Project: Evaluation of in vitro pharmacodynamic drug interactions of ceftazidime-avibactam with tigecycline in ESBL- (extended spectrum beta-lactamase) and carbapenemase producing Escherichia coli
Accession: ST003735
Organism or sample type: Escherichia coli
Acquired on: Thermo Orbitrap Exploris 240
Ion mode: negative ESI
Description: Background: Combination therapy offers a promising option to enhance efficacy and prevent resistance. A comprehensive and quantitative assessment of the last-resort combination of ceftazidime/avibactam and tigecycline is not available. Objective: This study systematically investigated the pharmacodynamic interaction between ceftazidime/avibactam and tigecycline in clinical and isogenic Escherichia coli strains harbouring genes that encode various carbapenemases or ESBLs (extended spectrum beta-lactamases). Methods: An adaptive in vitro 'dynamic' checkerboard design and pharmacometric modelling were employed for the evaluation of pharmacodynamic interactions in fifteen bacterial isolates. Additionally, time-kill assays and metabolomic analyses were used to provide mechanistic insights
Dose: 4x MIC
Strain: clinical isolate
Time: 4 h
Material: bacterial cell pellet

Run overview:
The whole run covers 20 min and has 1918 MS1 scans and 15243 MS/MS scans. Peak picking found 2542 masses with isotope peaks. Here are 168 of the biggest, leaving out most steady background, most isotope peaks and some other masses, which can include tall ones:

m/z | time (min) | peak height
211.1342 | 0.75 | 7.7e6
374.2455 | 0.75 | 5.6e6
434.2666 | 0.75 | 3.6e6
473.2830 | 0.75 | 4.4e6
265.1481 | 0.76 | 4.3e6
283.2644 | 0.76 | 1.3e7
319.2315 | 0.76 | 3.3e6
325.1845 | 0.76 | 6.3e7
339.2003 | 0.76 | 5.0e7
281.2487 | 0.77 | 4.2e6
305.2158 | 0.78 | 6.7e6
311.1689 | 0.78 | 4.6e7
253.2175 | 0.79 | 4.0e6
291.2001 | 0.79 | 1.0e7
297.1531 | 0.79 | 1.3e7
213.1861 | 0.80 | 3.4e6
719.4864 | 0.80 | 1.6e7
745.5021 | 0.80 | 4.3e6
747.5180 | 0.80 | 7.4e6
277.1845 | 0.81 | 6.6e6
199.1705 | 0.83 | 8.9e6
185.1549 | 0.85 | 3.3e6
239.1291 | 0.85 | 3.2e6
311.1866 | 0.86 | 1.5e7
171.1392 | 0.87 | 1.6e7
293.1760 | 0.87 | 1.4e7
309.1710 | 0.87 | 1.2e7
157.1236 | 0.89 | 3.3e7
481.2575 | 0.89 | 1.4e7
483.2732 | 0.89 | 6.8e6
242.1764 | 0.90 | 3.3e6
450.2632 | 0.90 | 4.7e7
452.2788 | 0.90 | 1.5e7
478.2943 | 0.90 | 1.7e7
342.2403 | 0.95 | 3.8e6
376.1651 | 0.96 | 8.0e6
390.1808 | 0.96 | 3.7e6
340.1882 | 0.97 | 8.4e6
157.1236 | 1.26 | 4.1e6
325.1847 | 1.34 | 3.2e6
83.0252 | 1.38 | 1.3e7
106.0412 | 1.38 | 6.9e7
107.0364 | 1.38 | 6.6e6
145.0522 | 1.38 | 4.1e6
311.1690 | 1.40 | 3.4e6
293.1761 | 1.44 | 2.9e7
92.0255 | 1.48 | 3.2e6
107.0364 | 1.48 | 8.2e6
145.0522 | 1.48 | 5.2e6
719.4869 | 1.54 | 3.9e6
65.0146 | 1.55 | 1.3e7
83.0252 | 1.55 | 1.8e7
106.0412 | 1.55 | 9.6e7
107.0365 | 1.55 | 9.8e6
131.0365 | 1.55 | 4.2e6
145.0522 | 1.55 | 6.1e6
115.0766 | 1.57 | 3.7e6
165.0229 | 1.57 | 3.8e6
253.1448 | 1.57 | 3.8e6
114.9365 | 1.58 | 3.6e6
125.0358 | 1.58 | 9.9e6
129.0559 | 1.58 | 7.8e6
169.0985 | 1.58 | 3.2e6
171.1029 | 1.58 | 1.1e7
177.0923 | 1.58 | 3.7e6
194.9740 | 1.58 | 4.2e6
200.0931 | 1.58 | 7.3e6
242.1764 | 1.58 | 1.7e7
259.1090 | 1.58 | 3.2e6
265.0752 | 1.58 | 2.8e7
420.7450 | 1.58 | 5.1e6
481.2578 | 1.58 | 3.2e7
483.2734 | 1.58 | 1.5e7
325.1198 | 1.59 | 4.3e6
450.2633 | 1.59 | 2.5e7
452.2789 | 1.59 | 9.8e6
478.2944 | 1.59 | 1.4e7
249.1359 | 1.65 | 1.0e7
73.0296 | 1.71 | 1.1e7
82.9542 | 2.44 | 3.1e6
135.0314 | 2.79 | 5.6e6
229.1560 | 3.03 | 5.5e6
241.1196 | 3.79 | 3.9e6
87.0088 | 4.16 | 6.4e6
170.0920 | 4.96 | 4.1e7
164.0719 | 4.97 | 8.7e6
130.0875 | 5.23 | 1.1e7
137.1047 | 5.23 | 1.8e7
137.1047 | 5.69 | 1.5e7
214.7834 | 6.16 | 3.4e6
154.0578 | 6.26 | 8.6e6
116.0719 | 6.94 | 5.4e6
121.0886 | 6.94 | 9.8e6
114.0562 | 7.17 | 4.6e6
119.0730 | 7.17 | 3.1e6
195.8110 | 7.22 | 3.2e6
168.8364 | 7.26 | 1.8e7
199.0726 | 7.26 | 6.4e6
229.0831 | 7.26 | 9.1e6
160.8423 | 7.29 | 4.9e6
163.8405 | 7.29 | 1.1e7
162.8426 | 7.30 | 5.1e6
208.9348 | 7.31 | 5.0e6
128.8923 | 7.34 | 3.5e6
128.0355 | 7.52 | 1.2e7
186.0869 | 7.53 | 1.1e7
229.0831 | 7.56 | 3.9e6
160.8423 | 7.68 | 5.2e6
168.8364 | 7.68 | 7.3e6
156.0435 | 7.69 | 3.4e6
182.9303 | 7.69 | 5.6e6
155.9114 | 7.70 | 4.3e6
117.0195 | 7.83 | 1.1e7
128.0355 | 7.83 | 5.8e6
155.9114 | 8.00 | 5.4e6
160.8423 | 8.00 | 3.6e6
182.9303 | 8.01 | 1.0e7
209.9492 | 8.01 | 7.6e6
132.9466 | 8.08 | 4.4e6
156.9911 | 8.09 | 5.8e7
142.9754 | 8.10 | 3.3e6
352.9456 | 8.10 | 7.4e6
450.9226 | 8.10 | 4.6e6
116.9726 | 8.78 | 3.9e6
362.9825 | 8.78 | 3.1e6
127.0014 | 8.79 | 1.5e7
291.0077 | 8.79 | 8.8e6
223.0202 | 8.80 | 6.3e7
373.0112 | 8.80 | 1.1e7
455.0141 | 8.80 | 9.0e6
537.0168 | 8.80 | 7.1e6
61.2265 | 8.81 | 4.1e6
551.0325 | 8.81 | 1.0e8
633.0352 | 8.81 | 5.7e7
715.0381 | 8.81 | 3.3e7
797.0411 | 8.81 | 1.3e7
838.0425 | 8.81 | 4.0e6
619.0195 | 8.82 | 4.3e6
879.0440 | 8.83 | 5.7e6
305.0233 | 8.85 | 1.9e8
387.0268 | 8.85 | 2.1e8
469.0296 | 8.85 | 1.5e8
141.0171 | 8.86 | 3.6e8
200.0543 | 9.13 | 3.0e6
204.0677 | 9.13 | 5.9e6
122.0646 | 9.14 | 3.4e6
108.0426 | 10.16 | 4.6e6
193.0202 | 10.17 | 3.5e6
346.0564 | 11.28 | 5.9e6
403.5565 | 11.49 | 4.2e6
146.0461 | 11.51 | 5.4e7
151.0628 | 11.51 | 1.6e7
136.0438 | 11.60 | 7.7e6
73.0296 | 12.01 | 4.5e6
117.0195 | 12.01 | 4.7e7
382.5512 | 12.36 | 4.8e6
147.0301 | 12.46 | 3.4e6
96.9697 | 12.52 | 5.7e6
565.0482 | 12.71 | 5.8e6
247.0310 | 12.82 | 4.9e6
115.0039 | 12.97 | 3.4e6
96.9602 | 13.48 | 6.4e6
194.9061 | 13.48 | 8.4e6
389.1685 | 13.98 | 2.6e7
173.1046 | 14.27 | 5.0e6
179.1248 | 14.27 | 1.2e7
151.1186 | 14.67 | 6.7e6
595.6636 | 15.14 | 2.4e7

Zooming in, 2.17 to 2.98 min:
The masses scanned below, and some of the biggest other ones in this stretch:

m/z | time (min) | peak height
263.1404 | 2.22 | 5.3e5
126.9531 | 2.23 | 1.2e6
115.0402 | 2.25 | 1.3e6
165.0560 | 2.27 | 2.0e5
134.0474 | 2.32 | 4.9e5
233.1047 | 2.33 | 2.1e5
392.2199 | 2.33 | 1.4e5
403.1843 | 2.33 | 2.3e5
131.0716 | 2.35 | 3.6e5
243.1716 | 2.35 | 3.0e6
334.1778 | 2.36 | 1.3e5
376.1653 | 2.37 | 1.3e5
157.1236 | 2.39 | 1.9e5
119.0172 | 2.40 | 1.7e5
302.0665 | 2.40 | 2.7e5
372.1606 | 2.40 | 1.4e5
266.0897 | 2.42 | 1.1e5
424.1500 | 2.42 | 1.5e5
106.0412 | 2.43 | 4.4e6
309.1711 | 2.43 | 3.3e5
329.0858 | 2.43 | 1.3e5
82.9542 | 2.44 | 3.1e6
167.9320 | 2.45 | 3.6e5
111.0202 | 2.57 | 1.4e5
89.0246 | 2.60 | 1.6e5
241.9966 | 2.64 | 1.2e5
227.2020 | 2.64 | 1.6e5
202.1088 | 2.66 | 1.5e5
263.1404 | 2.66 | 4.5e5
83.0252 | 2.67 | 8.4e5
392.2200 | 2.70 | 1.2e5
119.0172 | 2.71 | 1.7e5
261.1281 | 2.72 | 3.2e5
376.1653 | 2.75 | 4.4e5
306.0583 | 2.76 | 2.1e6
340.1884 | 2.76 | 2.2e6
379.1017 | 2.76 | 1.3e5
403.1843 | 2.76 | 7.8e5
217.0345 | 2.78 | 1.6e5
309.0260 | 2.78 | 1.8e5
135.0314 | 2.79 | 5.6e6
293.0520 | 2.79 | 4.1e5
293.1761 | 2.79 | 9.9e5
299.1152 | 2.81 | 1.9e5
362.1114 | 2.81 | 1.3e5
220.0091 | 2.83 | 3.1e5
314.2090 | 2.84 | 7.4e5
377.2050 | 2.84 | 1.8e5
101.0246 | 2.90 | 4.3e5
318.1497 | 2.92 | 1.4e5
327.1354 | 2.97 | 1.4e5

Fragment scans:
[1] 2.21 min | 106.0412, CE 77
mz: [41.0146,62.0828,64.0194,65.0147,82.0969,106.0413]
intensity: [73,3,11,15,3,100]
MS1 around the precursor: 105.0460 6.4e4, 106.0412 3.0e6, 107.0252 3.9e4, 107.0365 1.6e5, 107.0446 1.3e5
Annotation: Ion formula C5H4N3-; adduct and structure open.
Peak assignments: 64.0194: C4H2N- loss of CH2N2 | 65.0147: C3HN2- loss of C2H3N | 106.0413: precursor

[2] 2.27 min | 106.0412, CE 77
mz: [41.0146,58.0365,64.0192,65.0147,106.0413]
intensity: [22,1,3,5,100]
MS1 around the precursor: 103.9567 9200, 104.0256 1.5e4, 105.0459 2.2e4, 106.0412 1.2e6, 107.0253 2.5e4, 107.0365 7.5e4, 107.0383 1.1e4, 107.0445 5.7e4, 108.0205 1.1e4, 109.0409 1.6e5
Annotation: C5H4N3-; most likely C5H5N3 as [M-H]-. No structure assigned.
Peak assignments: 64.0192: C4H2N- loss of CH2N2 | 65.0147: C3HN2- loss of C2H3N | 106.0413: precursor
Possible structures for C5H5N3 [M-H]- (probability): 5-ethynyl-1H-imidazol-2-amine, C#Cc1cnc(N)[nH]1 0.11 | CC(CC#N)=NC#N (in silico) 0.04 | other 0.85

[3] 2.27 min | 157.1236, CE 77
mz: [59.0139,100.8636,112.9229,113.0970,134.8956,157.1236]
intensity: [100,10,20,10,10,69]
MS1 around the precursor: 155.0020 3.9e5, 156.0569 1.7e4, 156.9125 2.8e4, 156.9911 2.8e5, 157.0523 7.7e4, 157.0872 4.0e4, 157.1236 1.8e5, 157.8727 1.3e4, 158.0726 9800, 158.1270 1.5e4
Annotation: C9H17O2-; most likely C9H18O2 as [M-H]-. No structure assigned.
Peak assignments: 59.0139: C2H3O2- loss of C7H14 | 113.0970: C7H13O- loss of C2H4O | 157.1236: precursor
Possible structures for C9H18O2 [M-H]- (probability): 3-ethyl-3,4-dimethylpentanoic acid, CCC(C)(CC(=O)O)C(C)C 0.04 | 3,5,5-trimethyl-hexanoic acid, CC(CC(=O)O)CC(C)(C)C 0.04 | Heptyl acetate, CCCCCCCOC(C)=O 0.04 | other 0.88

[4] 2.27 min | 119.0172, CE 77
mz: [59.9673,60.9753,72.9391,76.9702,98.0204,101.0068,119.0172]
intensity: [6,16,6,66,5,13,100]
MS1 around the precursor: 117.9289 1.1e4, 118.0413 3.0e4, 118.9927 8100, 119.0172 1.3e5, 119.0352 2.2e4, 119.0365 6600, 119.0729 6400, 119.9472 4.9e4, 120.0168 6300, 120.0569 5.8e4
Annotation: Best ion formula, uncertain: C4H7O2S-. Class: Sulfonyls.
Peak assignments: 60.9753: CHOS- loss of C3H6O | 76.9702: CHO2S- loss of C3H6 | 101.0068: C4H5OS- loss of H2O | 119.0172: precursor

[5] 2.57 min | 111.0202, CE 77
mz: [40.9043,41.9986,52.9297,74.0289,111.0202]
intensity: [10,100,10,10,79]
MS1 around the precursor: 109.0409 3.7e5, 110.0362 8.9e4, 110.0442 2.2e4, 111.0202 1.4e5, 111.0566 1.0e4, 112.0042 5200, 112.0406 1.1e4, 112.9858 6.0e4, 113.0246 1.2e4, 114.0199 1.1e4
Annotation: Ion formula C4H3N2O2-; adduct and structure open.
Peak assignments: 41.9986: CNO- loss of C3H3NO | 111.0202: precursor

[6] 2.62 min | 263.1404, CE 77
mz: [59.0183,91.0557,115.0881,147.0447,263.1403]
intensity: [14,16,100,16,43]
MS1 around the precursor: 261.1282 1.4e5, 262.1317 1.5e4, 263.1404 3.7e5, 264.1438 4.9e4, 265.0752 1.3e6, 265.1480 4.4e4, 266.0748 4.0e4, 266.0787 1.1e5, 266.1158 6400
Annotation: [M-H]- of C14H20N2O3: Valylphenylalanine, CC(C)C(N)C(=O)NC(Cc1ccccc1)C(=O)O, or an isomer much like it. Class: Carboxylic acids and derivatives.
Peak assignments: 91.0557: C7H7- loss of C7H12N2O3 | 115.0881: C5H11N2O- loss of C9H8O2 | 147.0447: C9H7O2- loss of C5H12N2O | 263.1403: precursor

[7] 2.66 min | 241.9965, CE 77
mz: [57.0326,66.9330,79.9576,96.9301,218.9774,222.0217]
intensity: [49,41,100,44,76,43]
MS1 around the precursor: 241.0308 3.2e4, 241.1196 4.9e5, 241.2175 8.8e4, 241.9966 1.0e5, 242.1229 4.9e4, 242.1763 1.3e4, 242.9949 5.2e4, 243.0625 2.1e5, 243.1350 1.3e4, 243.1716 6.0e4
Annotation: Likely inorganic or metal-containing ion.

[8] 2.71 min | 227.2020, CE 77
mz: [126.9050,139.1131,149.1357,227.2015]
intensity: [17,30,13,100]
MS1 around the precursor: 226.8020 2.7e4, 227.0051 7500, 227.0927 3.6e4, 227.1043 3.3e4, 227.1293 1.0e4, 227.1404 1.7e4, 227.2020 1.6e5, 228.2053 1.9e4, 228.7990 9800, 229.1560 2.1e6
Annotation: Ion formula C14H27O2-; adduct and structure open.
Peak assignments: 139.1131: C9H15O- loss of C5H12O | 227.2015: precursor

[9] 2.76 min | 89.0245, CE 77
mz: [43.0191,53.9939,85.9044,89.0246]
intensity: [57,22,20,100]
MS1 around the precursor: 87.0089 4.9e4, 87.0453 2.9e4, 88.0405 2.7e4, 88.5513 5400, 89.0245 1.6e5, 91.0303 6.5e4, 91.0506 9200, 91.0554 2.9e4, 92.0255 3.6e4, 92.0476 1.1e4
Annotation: Ion formula C3H5O3-; adduct and structure open.
Peak assignments: 43.0191: C2H3O- loss of CH2O2 | 89.0246: precursor

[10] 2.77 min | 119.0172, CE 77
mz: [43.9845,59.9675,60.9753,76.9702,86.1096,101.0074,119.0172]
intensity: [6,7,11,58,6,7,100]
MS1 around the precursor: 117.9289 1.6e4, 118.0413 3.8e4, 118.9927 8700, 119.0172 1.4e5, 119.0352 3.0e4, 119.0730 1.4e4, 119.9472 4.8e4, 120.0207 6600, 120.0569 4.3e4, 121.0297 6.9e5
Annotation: Best ion formula, uncertain: C4H7O2S-.
Peak assignments: 60.9753: CHOS- loss of C3H6O | 76.9702: CHO2S- loss of C3H6 | 101.0074: C4H5OS- loss of H2O | 119.0172: precursor

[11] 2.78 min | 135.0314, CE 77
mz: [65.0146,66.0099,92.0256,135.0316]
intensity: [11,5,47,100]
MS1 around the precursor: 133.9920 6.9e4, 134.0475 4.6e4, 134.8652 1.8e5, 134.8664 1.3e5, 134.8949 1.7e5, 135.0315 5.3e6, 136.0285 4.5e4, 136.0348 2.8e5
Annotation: Ion formula C5H3N4O-; adduct and structure open. Class: Imidazopyrimidines.
Peak assignments: 65.0146: C3HN2- loss of C2H2N2O | 92.0256: C4H2N3- loss of HNCO | 135.0316: precursor

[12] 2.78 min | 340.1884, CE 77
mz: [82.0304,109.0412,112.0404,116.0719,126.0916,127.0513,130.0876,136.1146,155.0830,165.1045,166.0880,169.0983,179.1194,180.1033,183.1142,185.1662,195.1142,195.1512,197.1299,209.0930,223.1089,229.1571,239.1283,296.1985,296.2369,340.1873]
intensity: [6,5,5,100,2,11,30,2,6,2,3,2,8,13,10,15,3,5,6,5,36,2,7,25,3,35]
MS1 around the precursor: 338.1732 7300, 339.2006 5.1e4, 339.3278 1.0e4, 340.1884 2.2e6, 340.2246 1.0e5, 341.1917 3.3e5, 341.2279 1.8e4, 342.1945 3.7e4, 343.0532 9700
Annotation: Ion formula C16H26N3O5-; adduct and structure open.
Peak assignments: 82.0304: C4H4NO- | 109.0412: C5H5N2O- | 112.0404: C5H6NO2- | 116.0719: C5H10NO2- | 127.0513: C5H7N2O2- | 130.0876: C6H12NO2- | 155.0830: C7H11N2O2- loss of C9H15NO3 | 179.1194: C10H15N2O- loss of C6H11NO4 | 180.1033: C10H14NO2- loss of C6H12N2O3 | 183.1142: C9H15N2O2- loss of C7H11NO3 | 185.1662: C10H21N2O- loss of C6H5NO4 | 195.1512: C11H19N2O- loss of C5H7NO4 | 197.1299: C10H17N2O2- loss of C6H9NO3 | 209.0930: C10H13N2O3- loss of C6H13NO2 | 223.1089: C11H15N2O3- loss of C5H11NO2 | 296.1985: C15H26N3O3- loss of CO2 | 340.1873: precursor

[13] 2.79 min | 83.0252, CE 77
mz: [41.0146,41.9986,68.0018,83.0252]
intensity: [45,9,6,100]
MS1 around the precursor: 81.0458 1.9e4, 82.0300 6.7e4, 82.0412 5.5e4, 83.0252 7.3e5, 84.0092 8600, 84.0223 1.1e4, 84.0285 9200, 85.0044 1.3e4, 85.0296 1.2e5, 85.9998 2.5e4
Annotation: C3H3N2O-; most likely C3H4N2O as [M-H]-. No structure assigned.
Peak assignments: 41.9986: CNO- loss of C2H3N | 68.0018: C2N2O-• | 83.0252: precursor
Possible structures for C3H4N2O [M-H]- (probability): N-cyanoacetamide, CC(=O)NC#N 0.30 | other 0.70

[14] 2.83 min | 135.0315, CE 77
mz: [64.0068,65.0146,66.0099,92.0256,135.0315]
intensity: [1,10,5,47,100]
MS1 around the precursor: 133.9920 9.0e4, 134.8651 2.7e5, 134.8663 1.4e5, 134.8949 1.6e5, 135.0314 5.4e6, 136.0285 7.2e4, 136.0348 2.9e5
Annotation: Ion formula C5H3N4O-; adduct and structure open. Class: Imidazopyrimidines.
Peak assignments: 65.0146: C3HN2- loss of C2H2N2O | 92.0256: C4H2N3- loss of HNCO | 135.0315: precursor

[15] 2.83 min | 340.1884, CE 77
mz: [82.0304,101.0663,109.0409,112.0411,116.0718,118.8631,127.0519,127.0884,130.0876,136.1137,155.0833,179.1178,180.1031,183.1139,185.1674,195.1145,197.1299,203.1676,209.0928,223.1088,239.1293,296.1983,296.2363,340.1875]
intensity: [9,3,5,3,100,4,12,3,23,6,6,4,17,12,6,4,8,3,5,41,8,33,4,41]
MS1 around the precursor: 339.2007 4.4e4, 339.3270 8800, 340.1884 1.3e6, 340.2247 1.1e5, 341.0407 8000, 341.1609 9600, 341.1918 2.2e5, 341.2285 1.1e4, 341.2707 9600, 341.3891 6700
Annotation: Ion formula C16H26N3O5-; adduct and structure open.
Peak assignments: 82.0304: C4H4NO- | 109.0409: C5H5N2O- | 116.0718: C5H10NO2- | 127.0519: C5H7N2O2- | 130.0876: C6H12NO2- | 136.1137: C9H14N- | 155.0833: C7H11N2O2- loss of C9H15NO3 | 180.1031: C10H14NO2- loss of C6H12N2O3 | 183.1139: C9H15N2O2- loss of C7H11NO3 | 195.1145: C10H15N2O2- loss of C6H11NO3 | 197.1299: C10H17N2O2- loss of C6H9NO3 | 209.0928: C10H13N2O3- loss of C6H13NO2 | 223.1088: C11H15N2O3- loss of C5H11NO2 | 239.1293: C13H19O4- loss of C3H7N3O | 296.1983: C15H26N3O3- loss of CO2 | 340.1875: precursor

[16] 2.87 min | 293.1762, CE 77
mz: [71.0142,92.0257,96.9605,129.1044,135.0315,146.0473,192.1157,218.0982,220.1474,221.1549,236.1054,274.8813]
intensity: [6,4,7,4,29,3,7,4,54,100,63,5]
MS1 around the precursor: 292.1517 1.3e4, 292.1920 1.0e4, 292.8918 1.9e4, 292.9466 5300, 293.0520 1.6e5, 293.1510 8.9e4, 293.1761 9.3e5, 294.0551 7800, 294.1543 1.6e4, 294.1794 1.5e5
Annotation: [M-H]- of C17H26O4; best candidate, uncertain: CC(C)(C)C1=CC(O)(CCC(=O)O)C=C(C(C)(C)C)C1=O. Class: Prenol lipids.
Peak assignments: 71.0142: C3H3O2- | 220.1474: C14H20O2-• | 221.1549: C14H21O2- loss of C3H4O2 | 236.1054: C13H16O4-•
Possible structures for C17H26O4 [M-H]- (probability): CC(C)(C)C1=CC(O)(CCC(=O)O)C=C(C(C)(C)C)C1=O 0.54 | 2-(3,5-ditert-butyl-4-hydroxyphenoxy)propanoic acid, CC(Oc1cc(C(C)(C)C)c(O)c(C(C)(C)C)c1)C(=O)O 0.14 | other 0.32

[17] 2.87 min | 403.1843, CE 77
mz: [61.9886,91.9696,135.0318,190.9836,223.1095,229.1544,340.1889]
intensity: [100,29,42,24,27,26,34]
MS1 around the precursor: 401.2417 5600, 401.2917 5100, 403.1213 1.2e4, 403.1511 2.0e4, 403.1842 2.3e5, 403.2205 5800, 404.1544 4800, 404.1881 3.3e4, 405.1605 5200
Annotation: Comes out with scan 12, and the two masses fit one molecule, C16H27N3O5, as [M-H]- there and [M+NO3]- here. Going by this scan only: Candidate ion formulas, none certain: C16H27N4O8-, score 0.16.

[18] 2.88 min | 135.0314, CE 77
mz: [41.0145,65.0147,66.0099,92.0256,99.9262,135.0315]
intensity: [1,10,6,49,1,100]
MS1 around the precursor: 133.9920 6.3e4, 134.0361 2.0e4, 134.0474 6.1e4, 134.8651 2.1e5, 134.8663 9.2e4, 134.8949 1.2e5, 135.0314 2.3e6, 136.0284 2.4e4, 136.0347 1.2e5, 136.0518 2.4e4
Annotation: Ion formula C5H3N4O-; adduct and structure open. Class: Imidazopyrimidines.
Peak assignments: 65.0147: C3HN2- loss of C2H2N2O | 92.0256: C4H2N3- loss of HNCO | 135.0315: precursor

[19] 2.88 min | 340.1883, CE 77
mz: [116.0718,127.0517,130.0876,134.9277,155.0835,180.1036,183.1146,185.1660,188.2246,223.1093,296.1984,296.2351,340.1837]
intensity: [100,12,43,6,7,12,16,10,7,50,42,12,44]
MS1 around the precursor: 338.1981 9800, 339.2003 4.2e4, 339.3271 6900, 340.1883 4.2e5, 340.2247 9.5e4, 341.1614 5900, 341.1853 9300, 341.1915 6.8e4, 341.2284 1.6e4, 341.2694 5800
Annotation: Ion formula C16H26N3O5-; adduct and structure open.
Peak assignments: 116.0718: C5H10NO2- | 127.0517: C5H7N2O2- | 130.0876: C6H12NO2- | 155.0835: C7H11N2O2- loss of C9H15NO3 | 180.1036: C10H14NO2- loss of C6H12N2O3 | 183.1146: C9H15N2O2- loss of C7H11NO3 | 185.1660: C10H21N2O- loss of C6H5NO4 | 223.1093: C11H15N2O3- loss of C5H11NO2 | 296.1984: C15H26N3O3- loss of CO2

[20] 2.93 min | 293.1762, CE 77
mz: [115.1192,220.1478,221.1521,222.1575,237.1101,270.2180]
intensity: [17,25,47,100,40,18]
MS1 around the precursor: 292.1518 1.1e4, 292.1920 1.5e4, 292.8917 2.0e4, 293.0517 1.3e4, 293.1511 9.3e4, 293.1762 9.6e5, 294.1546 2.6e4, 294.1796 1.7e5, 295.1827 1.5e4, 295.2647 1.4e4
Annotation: C17H25O4-; most likely C17H26O4 as [M-H]-. No structure assigned. Much of the strong signal is not assigned to this ion.

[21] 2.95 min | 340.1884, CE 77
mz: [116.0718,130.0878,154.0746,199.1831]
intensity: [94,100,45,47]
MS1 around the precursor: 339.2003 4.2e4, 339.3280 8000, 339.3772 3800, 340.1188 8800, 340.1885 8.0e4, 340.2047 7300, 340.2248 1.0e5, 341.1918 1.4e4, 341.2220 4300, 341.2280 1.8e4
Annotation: C16H26N3O5-; most likely C16H27N3O5 as [M-H]-. No structure assigned. A better scan would help confirm this. The spectrum may be mixed.
Peak assignments: 116.0718: C5H10NO2- | 130.0878: C6H12NO2- | 154.0746: C7H10N2O2-•

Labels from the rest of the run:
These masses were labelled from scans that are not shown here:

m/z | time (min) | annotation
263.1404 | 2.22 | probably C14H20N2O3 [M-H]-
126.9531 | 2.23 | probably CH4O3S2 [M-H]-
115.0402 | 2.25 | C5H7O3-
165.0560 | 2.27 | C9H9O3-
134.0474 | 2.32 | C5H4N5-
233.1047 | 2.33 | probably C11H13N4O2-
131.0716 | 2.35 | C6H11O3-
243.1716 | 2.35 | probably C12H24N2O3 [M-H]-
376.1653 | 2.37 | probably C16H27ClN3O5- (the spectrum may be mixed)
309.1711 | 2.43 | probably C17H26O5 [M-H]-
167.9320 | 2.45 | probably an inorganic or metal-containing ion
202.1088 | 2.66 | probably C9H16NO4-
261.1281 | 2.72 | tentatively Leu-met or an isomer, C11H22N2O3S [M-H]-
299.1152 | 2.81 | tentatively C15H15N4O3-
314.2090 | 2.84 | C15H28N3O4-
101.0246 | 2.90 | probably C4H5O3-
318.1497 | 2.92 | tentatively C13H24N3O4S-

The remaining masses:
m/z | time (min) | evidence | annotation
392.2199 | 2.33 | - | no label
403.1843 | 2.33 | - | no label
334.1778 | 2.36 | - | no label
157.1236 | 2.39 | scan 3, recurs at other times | probably C9H18O2 [M-H]- (perhaps background, or a peak's tail)
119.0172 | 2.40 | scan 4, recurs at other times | tentatively C4H7O2S- (perhaps background, or a peak's tail)
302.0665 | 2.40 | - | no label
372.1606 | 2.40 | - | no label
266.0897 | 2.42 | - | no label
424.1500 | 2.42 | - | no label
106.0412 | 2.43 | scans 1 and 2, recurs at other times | probably C5H5N3 [M-H]- (perhaps background, or a peak's tail)
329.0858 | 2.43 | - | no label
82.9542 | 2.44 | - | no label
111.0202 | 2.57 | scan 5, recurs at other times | C4H3N2O2- (perhaps background, or a peak's tail)
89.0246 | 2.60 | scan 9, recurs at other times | C3H5O3- (perhaps background, or a peak's tail)
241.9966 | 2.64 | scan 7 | probably an inorganic or metal-containing ion
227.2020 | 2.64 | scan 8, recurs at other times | C14H27O2- (perhaps background, or a peak's tail)
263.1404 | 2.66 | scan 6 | Valylphenylalanine or an isomer, C14H20N2O3 [M-H]-
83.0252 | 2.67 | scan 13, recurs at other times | probably C3H4N2O [M-H]- (perhaps background, or a peak's tail)
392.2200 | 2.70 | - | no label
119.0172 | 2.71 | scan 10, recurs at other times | tentatively C4H7O2S- (perhaps background, or a peak's tail)
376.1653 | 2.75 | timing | probably [M+Cl]- of the molecule that gives 340.1884 (C16H27N3O5)
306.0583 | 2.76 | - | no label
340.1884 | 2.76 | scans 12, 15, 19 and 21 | probably C16H27N3O5 [M-H]- (the spectrum may be mixed)
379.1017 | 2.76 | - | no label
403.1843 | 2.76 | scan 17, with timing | probably [M+NO3]- of the molecule that gives 340.1884 (C16H27N3O5)
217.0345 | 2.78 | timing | probably [M-H+CH3COONa]- of the molecule that gives 135.0314 (C5H4N4O)
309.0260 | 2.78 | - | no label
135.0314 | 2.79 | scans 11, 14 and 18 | C5H3N4O-, which with 217.0345 and 293.0520 fits [M-H]- of C5H4N4O
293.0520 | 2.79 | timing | probably [2M+Na-2H]- of the molecule that gives 135.0314 (C5H4N4O)
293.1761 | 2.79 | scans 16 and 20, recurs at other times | tentatively CC(C)(C)C1=CC(O)(CCC(=O)O)C=C(C(C)(C)C)C1=O, C17H26O4 [M-H]-, usually a lab contaminant (perhaps background, or a peak's tail)
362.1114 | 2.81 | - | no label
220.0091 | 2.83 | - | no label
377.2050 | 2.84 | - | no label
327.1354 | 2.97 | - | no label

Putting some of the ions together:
- At 2.76 min, 3 masses probably come from one molecule, C16H27N3O5: 340.1884 [M-H]-, 376.1653 [M+Cl]- and 403.1843 [M+NO3]-.
- At 2.79 min, 3 masses probably come from one molecule, C5H4N4O: 135.0314 [M-H]-, 217.0345 [M-H+CH3COONa]- and 293.0520 [2M+Na-2H]-.